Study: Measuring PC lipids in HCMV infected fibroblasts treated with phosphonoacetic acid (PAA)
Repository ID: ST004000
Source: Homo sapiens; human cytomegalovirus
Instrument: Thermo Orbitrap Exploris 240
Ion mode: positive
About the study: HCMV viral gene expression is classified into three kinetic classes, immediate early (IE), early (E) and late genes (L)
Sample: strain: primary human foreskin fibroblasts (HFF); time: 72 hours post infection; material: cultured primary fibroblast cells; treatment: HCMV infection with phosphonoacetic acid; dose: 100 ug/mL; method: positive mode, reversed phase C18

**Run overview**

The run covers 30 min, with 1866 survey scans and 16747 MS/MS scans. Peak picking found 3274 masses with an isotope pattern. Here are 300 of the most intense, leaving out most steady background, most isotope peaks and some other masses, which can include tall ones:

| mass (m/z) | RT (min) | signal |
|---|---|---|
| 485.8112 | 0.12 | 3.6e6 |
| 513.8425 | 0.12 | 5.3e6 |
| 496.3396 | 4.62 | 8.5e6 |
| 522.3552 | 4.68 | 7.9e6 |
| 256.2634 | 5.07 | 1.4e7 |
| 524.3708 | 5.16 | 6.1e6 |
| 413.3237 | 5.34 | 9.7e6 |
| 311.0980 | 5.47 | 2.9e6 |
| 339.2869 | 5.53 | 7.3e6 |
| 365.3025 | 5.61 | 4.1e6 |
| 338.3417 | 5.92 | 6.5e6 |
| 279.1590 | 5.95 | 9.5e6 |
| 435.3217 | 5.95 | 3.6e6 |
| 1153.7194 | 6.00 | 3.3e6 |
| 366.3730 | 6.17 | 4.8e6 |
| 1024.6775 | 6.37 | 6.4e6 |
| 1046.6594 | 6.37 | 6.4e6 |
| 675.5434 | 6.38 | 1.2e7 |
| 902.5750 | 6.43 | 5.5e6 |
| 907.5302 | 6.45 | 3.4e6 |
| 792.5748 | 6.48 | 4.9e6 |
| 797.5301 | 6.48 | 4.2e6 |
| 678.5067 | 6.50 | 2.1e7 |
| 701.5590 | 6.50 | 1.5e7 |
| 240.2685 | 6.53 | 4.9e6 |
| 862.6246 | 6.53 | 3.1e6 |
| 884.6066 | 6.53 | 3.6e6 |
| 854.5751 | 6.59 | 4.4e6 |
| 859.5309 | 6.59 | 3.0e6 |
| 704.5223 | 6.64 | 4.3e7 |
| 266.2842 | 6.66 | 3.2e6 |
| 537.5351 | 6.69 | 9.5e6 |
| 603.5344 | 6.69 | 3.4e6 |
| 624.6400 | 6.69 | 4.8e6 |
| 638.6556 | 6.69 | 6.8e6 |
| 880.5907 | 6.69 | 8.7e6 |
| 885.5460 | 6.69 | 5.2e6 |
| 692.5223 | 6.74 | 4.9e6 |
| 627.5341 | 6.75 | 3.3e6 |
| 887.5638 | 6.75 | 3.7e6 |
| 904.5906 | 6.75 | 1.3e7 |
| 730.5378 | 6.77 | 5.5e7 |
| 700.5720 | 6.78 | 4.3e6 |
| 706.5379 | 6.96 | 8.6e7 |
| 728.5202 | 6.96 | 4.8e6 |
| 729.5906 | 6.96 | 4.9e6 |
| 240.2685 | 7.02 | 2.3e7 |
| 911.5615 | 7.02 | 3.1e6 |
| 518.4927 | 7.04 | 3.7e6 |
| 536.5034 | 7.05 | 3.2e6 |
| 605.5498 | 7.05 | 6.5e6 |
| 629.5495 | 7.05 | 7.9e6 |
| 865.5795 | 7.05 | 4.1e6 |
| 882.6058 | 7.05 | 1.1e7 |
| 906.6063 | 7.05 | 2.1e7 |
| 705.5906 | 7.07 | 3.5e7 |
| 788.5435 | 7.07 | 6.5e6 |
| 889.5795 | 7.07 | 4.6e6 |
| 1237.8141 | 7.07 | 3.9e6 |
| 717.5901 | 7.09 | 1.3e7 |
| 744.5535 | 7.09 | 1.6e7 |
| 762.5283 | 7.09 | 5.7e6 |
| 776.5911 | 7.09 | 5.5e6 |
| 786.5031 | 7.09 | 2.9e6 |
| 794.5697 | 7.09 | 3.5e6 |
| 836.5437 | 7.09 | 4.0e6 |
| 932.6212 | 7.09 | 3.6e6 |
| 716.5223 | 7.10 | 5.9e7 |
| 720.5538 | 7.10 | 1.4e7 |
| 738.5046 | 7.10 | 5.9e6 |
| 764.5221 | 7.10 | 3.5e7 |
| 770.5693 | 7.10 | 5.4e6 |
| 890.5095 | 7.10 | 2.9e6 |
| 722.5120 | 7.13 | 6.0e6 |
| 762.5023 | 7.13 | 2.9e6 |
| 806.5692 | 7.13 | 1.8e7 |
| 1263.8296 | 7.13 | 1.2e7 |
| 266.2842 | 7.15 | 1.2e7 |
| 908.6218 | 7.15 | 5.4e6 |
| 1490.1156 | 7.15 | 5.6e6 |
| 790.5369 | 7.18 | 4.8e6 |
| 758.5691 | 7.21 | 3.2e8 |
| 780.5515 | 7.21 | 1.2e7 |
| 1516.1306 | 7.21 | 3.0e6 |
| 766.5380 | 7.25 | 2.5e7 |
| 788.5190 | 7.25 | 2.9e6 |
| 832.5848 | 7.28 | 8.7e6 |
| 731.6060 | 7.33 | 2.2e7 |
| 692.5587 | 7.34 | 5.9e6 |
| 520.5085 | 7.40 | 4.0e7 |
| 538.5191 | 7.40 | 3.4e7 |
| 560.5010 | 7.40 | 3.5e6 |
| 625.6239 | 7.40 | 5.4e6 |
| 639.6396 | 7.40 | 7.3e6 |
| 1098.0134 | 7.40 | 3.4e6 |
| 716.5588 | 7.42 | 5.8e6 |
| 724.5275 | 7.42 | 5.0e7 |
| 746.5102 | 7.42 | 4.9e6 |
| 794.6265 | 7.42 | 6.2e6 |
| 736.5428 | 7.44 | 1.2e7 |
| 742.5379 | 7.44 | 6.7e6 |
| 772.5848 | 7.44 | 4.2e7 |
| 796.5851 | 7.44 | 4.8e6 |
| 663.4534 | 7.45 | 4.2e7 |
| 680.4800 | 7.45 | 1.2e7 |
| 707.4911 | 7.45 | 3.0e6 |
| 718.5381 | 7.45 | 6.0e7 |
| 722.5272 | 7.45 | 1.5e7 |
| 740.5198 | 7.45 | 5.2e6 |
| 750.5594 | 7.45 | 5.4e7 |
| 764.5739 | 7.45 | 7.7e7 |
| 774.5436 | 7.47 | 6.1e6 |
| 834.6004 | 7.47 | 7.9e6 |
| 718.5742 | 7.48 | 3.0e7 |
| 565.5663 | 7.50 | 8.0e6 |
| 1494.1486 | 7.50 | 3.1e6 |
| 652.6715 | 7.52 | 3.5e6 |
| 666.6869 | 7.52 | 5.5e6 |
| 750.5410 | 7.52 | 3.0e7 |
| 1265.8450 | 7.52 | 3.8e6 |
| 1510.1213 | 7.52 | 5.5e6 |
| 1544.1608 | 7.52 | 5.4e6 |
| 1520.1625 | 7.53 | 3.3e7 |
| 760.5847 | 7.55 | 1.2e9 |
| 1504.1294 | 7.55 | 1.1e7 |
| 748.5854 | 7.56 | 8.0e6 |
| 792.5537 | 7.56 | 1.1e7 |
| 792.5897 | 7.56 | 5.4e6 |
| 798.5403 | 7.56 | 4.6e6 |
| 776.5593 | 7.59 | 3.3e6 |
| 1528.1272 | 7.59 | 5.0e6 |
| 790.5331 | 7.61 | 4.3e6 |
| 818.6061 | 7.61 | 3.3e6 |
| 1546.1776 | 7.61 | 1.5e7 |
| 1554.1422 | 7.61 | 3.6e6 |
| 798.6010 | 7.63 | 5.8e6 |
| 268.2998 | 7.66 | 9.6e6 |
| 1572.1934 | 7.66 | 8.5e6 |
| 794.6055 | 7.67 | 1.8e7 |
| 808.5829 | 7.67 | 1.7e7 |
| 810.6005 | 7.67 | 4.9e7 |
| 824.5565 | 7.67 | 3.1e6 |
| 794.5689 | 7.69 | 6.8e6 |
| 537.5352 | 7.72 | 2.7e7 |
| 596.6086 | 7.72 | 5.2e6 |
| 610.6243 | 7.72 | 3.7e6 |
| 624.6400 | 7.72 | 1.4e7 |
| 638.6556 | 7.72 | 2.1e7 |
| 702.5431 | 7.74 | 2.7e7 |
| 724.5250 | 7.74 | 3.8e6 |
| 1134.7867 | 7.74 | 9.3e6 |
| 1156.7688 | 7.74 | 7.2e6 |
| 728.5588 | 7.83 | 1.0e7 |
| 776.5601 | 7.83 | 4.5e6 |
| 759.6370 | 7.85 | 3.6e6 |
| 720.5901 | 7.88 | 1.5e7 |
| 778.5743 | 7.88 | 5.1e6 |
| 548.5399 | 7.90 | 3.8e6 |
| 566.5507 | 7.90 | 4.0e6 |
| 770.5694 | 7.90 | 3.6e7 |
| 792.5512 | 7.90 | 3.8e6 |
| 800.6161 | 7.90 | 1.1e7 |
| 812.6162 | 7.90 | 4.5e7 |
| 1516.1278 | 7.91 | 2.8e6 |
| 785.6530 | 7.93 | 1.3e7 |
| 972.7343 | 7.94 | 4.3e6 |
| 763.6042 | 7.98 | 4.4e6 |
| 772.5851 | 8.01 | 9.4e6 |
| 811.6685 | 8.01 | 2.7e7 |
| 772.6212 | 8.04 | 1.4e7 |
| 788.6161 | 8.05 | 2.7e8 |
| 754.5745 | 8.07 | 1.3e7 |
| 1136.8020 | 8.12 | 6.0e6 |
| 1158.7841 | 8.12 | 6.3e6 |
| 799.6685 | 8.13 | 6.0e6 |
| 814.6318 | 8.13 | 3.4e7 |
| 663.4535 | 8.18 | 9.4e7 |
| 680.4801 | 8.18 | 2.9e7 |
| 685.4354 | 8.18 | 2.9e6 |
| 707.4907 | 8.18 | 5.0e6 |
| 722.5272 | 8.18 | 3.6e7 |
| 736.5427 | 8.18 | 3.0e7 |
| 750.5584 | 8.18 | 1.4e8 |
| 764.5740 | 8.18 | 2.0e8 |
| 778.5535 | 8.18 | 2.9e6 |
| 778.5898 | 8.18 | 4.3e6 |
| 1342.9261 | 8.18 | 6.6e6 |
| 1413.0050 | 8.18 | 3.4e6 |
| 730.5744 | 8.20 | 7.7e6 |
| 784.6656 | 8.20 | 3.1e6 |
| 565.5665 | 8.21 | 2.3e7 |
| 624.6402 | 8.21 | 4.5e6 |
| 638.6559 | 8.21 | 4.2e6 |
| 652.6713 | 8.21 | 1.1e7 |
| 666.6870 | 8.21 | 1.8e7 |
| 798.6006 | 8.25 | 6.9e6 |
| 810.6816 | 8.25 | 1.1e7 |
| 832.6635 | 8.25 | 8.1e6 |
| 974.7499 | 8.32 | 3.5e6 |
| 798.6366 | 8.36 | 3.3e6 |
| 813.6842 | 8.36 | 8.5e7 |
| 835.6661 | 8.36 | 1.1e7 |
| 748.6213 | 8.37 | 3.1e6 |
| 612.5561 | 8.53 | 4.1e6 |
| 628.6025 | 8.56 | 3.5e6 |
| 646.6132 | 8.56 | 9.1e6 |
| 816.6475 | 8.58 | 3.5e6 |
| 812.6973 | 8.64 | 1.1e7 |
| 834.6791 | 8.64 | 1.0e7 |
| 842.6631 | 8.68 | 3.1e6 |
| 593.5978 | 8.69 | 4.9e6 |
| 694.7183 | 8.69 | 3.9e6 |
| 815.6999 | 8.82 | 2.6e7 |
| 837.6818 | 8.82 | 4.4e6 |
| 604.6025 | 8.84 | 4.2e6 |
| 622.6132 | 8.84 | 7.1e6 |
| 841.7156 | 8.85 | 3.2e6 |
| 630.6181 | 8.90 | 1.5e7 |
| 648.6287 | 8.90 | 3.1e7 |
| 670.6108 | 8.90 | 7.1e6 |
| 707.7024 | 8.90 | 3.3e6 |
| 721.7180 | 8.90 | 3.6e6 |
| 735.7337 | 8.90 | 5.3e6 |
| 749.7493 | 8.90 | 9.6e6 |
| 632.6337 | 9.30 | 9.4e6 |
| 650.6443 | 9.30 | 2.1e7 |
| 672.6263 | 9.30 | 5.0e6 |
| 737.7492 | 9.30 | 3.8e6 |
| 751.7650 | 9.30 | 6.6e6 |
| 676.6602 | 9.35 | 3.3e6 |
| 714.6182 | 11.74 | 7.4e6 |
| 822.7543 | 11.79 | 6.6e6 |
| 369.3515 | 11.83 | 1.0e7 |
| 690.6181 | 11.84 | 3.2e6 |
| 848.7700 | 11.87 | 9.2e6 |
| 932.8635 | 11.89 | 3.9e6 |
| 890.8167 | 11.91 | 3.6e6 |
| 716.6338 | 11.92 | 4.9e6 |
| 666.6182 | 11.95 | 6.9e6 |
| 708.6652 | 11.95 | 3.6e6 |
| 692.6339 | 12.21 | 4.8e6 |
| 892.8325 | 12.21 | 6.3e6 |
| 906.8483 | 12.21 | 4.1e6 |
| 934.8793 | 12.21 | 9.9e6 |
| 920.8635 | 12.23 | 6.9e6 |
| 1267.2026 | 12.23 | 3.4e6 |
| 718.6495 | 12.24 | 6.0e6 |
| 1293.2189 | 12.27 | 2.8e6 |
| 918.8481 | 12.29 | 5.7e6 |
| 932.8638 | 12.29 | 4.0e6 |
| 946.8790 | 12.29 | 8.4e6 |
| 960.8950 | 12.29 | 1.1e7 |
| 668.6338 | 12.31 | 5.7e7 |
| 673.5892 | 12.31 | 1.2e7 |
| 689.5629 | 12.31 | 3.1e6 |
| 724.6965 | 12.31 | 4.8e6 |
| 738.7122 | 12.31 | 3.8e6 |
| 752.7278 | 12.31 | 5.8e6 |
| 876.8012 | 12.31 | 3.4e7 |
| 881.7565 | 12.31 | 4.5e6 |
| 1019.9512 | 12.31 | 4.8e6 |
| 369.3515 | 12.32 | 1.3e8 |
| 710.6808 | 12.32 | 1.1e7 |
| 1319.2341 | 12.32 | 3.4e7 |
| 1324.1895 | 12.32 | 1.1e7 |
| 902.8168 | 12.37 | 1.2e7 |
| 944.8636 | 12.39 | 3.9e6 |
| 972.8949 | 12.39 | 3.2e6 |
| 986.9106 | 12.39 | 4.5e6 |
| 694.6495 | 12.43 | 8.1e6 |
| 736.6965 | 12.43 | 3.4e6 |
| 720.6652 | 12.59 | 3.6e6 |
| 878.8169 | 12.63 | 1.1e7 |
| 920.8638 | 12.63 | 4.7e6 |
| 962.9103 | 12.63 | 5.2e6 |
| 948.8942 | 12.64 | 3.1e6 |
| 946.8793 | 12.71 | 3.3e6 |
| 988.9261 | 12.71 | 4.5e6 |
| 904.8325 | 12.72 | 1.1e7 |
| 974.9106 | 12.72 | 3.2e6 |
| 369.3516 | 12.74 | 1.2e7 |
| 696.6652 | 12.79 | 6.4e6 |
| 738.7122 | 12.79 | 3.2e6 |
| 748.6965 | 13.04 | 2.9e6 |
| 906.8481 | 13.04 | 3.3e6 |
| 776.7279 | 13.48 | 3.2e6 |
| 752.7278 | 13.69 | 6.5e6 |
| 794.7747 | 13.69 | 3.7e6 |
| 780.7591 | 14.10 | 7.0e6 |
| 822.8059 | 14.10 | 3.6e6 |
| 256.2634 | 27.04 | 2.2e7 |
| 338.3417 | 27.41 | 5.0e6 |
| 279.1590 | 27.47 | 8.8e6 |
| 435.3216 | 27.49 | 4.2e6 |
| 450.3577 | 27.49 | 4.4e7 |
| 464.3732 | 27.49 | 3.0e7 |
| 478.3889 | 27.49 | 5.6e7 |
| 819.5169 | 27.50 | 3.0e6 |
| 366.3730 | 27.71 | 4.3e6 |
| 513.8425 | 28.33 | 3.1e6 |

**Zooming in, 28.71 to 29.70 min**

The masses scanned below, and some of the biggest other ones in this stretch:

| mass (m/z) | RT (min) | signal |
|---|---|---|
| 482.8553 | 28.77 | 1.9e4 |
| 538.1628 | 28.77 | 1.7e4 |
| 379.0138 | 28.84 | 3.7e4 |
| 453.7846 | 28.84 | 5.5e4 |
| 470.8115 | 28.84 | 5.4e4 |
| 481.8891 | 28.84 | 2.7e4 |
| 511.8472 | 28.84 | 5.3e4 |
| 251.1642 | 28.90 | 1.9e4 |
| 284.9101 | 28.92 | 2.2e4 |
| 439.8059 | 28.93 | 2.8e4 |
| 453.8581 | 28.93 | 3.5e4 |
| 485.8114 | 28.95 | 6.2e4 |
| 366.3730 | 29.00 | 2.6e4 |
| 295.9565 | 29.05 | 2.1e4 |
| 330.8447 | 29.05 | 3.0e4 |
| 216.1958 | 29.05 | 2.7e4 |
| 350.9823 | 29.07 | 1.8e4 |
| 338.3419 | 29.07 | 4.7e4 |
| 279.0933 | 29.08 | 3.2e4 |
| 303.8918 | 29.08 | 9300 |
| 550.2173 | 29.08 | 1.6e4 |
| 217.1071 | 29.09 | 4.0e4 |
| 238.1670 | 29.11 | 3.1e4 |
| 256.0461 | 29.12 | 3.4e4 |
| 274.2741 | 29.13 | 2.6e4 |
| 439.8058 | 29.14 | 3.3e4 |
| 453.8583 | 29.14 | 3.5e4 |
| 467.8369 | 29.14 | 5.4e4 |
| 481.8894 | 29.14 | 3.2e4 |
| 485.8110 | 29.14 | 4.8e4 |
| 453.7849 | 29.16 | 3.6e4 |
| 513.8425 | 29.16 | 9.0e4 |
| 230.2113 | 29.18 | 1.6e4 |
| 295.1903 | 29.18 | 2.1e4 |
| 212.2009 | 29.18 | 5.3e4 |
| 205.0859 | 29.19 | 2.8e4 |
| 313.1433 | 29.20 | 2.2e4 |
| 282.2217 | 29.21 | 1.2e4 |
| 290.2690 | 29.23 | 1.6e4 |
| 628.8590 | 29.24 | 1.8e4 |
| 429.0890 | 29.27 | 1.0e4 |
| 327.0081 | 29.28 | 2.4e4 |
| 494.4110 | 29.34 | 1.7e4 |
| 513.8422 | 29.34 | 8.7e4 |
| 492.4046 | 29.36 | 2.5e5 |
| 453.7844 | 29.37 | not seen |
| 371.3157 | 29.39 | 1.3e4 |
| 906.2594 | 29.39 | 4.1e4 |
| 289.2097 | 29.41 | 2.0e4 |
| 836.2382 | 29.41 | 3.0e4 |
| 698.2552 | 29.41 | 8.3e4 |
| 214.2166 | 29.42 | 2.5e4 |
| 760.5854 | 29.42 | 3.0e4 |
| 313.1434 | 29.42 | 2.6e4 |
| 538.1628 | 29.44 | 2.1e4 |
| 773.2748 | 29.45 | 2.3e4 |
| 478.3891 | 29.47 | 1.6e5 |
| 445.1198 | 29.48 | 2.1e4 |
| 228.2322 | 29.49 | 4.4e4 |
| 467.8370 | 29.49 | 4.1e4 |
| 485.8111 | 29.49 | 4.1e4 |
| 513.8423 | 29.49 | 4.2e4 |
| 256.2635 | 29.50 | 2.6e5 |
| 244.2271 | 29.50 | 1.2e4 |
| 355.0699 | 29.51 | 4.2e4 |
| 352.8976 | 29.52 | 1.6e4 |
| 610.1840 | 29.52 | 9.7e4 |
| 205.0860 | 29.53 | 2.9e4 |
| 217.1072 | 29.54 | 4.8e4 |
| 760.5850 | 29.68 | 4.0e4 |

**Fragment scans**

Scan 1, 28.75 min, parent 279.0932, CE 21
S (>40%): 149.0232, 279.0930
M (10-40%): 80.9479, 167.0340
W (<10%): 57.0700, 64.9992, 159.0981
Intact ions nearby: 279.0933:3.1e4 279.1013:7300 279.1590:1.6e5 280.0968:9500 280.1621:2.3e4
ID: Tentative composition C18H16OP+. This spectrum alone may not be enough to confirm it. Much of the strong signal is not assigned to this ion. The spectrum may be mixed.

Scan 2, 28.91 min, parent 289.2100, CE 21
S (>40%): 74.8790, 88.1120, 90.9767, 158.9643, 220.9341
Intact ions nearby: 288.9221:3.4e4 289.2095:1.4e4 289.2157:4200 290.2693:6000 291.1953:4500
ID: Likely inorganic or metal-containing ion. Confidence 0.80. The spectrum may be mixed.

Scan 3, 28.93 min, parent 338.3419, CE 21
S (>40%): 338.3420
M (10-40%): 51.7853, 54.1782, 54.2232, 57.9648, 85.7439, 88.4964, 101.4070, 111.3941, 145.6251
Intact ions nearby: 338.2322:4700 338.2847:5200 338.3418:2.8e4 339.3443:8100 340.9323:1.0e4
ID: Tentative composition C22H44NO+. A better scan would help confirm this. Much of the strong signal is not assigned to this ion.

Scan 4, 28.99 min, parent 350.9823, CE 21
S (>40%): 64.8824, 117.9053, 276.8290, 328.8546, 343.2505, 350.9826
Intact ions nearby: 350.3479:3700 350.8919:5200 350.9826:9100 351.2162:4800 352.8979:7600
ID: Likely inorganic or metal-containing ion. Confidence 0.65. The spectrum may be mixed.

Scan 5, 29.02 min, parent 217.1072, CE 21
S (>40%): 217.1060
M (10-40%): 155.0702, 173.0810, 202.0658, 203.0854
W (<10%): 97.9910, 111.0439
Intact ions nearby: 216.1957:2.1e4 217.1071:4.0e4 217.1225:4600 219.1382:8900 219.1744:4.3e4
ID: Tentative composition C10H17O5+. This spectrum alone may not be enough to confirm it.

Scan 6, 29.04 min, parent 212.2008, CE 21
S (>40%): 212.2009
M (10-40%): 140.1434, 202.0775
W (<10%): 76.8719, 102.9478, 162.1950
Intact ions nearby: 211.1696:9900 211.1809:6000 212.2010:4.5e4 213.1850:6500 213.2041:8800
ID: Tentative composition C13H26NO+.

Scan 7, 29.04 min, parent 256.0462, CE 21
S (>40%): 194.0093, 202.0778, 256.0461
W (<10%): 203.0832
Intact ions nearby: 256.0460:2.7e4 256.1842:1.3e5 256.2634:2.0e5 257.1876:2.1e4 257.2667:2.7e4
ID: Tentative composition C11H14NO2S2+. A better scan would help confirm this. Confidence 0.85. The spectrum may be mixed.
Assigned peaks:
- m/z 256.0461 C11H14NO2S2+ (precursor)
- m/z 194.0093 C9H8NS2+ (C2H6O2 lost)

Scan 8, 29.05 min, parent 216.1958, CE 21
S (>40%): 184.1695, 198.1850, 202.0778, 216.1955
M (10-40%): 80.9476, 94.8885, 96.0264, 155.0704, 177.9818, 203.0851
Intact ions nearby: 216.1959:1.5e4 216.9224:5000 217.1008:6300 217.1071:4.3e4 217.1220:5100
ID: The ion is C12H26NO2+. Much of the strong signal is not assigned to this ion.

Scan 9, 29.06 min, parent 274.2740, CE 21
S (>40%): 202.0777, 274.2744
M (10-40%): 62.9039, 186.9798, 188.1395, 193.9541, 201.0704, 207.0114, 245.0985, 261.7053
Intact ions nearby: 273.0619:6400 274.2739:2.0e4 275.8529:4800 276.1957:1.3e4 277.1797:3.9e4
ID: Tentative composition C16H36NO2+. Much of the strong signal is not assigned to this ion.

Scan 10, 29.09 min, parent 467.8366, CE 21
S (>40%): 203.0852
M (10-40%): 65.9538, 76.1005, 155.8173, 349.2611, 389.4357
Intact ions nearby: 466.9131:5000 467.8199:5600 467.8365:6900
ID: Likely inorganic or metal-containing ion. A better scan would help confirm this. Confidence 0.78.

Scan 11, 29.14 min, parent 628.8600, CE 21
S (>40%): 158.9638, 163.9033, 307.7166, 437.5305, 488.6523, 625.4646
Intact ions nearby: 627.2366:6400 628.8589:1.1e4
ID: Likely inorganic or metal-containing ion. Confidence 0.65.

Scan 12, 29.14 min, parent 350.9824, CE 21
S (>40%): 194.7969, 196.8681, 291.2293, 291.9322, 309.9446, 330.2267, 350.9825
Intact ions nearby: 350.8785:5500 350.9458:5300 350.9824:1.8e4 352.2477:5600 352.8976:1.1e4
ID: Likely inorganic or metal-containing ion. Confidence 0.65.

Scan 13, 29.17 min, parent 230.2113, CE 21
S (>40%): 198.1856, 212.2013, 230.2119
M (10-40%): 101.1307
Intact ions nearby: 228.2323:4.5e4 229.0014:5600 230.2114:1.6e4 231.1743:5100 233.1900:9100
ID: C13H28NO2+; most likely C13H27NO2 as [M+H]+. No structure assigned. Confidence 0.80.
Assigned peaks:
- m/z 230.2119 C13H28NO2+ (precursor)
- m/z 212.2013 C13H26NO+ (H2O lost)
- m/z 198.1856 C12H24NO+ (CH4O lost)

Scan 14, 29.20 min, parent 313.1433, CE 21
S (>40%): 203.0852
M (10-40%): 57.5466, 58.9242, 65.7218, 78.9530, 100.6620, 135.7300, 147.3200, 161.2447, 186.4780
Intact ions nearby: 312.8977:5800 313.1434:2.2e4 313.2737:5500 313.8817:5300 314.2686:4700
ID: Tentative composition C19H21O4+. Much of the strong signal is not assigned to this ion.

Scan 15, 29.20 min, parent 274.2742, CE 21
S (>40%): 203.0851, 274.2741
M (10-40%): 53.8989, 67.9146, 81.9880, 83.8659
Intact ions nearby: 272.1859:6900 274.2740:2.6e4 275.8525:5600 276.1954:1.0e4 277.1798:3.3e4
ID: Tentative composition C16H36NO2+. Much of the strong signal is not assigned to this ion.

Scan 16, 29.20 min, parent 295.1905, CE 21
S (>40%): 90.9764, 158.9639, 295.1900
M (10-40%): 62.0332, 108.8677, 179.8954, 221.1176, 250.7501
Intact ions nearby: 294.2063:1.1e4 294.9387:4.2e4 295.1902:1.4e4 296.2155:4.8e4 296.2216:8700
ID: Tentative composition C17H27O4+. Another ion of the same compound would help confirm this. Much of the strong signal is not assigned to this ion. The spectrum may be mixed.

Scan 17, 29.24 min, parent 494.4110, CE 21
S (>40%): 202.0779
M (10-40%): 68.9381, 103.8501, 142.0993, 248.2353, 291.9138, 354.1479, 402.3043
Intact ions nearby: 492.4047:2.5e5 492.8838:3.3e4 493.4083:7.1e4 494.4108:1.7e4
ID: Tentative composition C30H54NO4+. What was isolated is the M+2 isotope of that ion.

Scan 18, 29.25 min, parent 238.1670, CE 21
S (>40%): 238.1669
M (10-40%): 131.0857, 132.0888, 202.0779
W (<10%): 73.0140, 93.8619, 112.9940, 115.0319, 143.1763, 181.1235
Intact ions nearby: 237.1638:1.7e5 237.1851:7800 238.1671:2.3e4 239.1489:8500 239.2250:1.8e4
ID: The ion is C18H21+. What was isolated is the M+1 isotope of that ion.

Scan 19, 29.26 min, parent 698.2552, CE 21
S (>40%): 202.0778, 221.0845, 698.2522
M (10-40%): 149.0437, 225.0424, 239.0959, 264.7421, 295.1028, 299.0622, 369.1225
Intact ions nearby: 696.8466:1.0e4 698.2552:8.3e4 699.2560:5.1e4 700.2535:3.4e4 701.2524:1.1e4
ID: Likely siloxane background ion. A better scan would help confirm this. Confidence 0.93.

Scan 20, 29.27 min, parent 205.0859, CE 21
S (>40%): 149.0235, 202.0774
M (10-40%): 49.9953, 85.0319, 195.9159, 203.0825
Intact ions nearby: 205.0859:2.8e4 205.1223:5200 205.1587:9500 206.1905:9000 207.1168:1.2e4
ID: Tentative composition C12H13O3+.

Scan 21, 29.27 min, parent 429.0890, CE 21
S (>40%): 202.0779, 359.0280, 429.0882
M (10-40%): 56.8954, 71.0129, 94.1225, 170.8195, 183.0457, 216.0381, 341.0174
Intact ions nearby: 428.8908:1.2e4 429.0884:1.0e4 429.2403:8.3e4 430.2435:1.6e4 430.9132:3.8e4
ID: Likely siloxane background ion. A better scan would help confirm this. Confidence 0.93. The spectrum may be mixed.

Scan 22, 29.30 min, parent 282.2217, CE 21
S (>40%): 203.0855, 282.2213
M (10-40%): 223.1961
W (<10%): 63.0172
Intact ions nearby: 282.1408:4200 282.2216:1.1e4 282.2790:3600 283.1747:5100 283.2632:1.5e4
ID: Tentative composition C20H28N+. Much of the strong signal is not assigned to this ion.

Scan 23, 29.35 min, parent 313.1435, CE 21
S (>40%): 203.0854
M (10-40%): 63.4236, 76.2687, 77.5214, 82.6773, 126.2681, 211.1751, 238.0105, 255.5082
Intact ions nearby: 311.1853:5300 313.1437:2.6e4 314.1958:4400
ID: Tentative composition C19H21O4+. Much of the strong signal is not assigned to this ion.

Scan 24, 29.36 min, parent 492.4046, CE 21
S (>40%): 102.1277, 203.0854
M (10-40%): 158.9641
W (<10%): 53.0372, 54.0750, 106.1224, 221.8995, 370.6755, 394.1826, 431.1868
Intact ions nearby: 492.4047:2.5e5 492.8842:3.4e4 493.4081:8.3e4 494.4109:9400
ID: Tentative composition C30H54NO4+. A better scan would help confirm this. Confidence 0.83.
Assigned peaks:
- m/z 102.1277 C6H16N+

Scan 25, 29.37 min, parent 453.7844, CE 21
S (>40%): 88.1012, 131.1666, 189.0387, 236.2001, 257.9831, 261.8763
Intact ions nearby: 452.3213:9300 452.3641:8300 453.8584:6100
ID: Likely inorganic or metal-containing ion. A better scan would help confirm this. Confidence 0.76.

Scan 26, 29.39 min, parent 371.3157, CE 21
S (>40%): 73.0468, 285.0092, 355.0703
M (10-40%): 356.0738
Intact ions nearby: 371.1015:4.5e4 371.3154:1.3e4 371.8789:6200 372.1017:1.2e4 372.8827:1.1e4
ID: Likely siloxane background ion. Confidence 0.95. The spectrum may be mixed.

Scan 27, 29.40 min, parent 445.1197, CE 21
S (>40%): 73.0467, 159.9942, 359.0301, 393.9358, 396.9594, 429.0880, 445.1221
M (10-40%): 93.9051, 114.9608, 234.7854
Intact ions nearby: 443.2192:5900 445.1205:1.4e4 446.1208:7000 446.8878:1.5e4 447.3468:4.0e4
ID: Likely siloxane background ion. A better scan would help confirm this. Confidence 0.93.

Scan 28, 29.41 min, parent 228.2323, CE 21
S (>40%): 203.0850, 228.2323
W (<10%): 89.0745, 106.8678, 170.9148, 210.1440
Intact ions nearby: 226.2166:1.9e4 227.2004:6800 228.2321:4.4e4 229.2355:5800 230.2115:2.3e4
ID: The ion is C14H30NO+. A better scan would help confirm this.

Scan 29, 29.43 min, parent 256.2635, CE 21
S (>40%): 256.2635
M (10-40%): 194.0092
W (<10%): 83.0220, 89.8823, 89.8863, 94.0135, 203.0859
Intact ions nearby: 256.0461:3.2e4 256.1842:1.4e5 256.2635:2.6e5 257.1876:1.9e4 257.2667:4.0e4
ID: Tentative composition C16H34NO+.

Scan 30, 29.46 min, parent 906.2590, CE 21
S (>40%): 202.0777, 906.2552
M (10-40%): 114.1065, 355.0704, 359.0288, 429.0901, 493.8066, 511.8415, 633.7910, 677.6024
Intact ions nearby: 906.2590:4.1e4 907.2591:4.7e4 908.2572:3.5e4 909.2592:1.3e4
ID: Likely siloxane background ion. A better scan would help confirm this. Confidence 0.93.

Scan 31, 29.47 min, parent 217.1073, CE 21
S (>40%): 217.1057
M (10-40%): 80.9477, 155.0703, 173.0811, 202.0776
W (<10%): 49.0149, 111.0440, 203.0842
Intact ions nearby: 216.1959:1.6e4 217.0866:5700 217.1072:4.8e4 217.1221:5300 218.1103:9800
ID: Tentative composition C10H17O5+. This spectrum alone may not be enough to confirm it.

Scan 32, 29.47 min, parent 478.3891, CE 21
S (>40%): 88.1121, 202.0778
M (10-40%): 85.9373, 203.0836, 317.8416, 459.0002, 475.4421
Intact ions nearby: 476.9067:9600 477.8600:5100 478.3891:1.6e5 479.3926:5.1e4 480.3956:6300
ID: Tentative composition C29H52NO4+. A better scan would help confirm this.

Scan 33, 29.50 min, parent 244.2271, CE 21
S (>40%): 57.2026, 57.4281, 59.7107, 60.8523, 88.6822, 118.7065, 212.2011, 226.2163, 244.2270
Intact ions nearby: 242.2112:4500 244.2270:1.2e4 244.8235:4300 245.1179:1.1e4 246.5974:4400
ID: C14H30NO2+; most likely C14H29NO2 as [M+H]+. No structure assigned. Much of the strong signal is not assigned to this ion.

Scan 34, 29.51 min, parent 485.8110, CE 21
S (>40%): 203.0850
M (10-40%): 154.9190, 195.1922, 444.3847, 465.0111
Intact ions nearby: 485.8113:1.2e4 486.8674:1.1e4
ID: Likely inorganic or metal-containing ion. A better scan would help confirm this. Confidence 0.78.

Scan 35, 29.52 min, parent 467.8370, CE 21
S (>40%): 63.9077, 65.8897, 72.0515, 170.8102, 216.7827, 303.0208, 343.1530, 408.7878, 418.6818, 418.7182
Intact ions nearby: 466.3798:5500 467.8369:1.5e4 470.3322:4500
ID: Likely inorganic or metal-containing ion. Confidence 0.65.

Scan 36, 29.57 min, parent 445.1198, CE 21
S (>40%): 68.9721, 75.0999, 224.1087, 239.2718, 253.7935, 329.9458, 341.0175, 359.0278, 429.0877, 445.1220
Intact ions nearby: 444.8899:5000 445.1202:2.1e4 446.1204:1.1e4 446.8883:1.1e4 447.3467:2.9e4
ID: Likely siloxane background ion. A better scan would help confirm this. Confidence 0.93.

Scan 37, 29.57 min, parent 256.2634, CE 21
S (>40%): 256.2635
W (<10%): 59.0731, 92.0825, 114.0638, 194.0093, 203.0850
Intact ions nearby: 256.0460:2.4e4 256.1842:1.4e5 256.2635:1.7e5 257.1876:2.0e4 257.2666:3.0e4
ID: Tentative composition C16H34NO+.

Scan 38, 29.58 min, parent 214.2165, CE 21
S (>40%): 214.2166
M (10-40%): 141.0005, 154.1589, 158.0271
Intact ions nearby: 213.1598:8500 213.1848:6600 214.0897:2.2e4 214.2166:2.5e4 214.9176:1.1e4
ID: Tentative composition C13H28NO+.

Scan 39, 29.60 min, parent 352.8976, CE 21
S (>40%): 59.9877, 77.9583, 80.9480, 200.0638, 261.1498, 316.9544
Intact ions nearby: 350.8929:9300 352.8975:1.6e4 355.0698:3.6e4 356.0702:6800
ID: Likely inorganic or metal-containing ion. Confidence 0.65.

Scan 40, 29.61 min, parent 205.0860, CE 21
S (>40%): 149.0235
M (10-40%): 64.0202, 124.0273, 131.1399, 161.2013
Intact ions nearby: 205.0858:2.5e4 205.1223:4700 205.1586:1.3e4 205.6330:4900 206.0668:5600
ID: Tentative composition C12H13O3+.

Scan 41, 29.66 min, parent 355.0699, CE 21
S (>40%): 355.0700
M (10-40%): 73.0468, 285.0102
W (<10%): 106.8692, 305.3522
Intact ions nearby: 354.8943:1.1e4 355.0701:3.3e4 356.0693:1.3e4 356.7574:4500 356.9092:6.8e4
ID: Likely siloxane background ion. A better scan would help confirm this. Confidence 0.93.

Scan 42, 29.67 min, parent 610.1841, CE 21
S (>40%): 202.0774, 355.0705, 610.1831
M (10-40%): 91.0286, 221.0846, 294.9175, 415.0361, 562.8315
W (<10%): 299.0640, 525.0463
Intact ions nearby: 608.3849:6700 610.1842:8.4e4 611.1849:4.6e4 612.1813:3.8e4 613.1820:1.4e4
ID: Likely siloxane background ion. A better scan would help confirm this. Confidence 0.93.

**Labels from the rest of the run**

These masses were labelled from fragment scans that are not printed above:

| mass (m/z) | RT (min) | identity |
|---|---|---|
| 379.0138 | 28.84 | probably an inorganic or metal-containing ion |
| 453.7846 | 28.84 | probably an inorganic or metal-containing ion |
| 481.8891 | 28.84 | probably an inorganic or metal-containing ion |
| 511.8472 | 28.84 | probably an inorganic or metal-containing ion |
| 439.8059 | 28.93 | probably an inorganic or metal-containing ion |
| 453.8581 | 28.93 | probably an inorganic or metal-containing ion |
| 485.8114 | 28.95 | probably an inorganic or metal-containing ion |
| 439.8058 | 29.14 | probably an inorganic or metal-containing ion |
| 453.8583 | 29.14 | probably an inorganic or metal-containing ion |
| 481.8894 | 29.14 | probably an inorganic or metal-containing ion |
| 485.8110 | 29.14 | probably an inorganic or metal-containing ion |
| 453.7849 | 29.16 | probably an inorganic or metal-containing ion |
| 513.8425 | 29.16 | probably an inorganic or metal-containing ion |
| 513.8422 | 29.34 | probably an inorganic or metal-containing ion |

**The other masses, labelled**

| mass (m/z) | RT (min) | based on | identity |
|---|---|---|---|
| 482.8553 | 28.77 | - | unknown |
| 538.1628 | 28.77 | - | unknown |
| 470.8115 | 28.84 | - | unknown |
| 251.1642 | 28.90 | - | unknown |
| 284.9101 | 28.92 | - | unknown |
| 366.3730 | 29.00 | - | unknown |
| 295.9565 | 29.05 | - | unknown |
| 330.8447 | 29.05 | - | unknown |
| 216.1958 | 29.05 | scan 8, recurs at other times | probably C12H26NO2+ (the spectrum may be mixed) (perhaps background, or a peak's tail) |
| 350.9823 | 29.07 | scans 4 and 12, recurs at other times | probably an inorganic or metal-containing ion (perhaps background, or a peak's tail) |
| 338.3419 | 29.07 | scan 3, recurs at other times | tentatively C22H44NO+ (the spectrum may be mixed) (perhaps background, or a peak's tail) |
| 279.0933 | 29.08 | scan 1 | tentatively C18H16OP+ (the spectrum may be mixed) |
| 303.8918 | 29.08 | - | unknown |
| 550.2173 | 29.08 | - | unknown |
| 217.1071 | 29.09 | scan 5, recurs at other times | tentatively C10H17O5+ (perhaps background, or a peak's tail) |
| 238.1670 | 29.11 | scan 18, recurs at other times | perhaps an isotope peak of C18H21+ (perhaps background, or a peak's tail) |
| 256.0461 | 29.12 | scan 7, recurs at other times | tentatively C11H14NO2S2+ (the spectrum may be mixed) (perhaps background, or a peak's tail) |
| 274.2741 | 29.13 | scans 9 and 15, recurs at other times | tentatively C16H36NO2+ (the spectrum may be mixed) (perhaps background, or a peak's tail) |
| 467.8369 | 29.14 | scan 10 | probably an inorganic or metal-containing ion |
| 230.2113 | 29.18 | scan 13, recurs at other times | probably C13H27NO2 [M+H]+ (perhaps background, or a peak's tail) |
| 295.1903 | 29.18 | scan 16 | tentatively C17H27O4+ (the spectrum may be mixed) |
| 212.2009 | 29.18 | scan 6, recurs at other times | tentatively C13H26NO+ (perhaps background, or a peak's tail) |
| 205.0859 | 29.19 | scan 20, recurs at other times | tentatively C12H13O3+ (perhaps background, or a peak's tail) |
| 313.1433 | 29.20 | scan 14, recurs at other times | tentatively C19H21O4+ (the spectrum may be mixed) (perhaps background, or a peak's tail) |
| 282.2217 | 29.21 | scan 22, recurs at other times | tentatively C20H28N+ (the spectrum may be mixed) (perhaps background, or a peak's tail) |
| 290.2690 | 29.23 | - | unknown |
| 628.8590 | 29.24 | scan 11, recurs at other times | probably an inorganic or metal-containing ion (perhaps background, or a peak's tail) |
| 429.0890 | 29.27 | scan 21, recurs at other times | probably a siloxane background ion (perhaps background, or a peak's tail) |
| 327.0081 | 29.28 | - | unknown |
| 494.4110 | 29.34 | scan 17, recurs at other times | perhaps an isotope peak of C30H54NO4+ (perhaps background, or a peak's tail) |
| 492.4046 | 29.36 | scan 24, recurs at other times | tentatively C30H54NO4+ (perhaps background, or a peak's tail) |
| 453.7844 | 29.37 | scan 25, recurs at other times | probably an inorganic or metal-containing ion (not in the survey scan, so doubtful) (perhaps background, or a peak's tail) |
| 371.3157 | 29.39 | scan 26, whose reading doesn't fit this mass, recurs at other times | unknown (perhaps background, or a peak's tail) |
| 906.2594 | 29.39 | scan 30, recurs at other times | probably a siloxane background ion (perhaps background, or a peak's tail) |
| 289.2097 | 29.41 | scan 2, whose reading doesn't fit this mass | unknown |
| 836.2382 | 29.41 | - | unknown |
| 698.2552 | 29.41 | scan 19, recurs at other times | probably a siloxane background ion (perhaps background, or a peak's tail) |
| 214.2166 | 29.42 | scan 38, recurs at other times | tentatively C13H28NO+ (perhaps background, or a peak's tail) |
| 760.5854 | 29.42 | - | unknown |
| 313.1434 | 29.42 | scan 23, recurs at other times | tentatively C19H21O4+ (the spectrum may be mixed) (perhaps background, or a peak's tail) |
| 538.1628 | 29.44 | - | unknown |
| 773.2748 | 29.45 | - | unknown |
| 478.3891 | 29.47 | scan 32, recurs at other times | tentatively C29H52NO4+ (perhaps background, or a peak's tail) |
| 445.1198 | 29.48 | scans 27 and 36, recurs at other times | probably a siloxane background ion (perhaps background, or a peak's tail) |
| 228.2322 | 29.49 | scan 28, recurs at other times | probably C14H30NO+ (perhaps background, or a peak's tail) |
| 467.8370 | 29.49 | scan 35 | probably an inorganic or metal-containing ion |
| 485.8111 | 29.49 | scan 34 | probably an inorganic or metal-containing ion |
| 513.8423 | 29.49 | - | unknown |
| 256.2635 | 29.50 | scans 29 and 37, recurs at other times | tentatively C16H34NO+ (perhaps background, or a peak's tail) |
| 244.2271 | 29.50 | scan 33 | probably C14H29NO2 [M+H]+ (the spectrum may be mixed) |
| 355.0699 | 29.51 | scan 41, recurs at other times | probably a siloxane background ion (perhaps background, or a peak's tail) |
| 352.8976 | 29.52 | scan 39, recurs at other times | probably an inorganic or metal-containing ion (perhaps background, or a peak's tail) |
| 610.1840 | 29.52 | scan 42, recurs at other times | probably a siloxane background ion (perhaps background, or a peak's tail) |
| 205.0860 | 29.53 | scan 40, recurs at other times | tentatively C12H13O3+ (perhaps background, or a peak's tail) |
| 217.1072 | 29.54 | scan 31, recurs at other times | tentatively C10H17O5+ (perhaps background, or a peak's tail) |
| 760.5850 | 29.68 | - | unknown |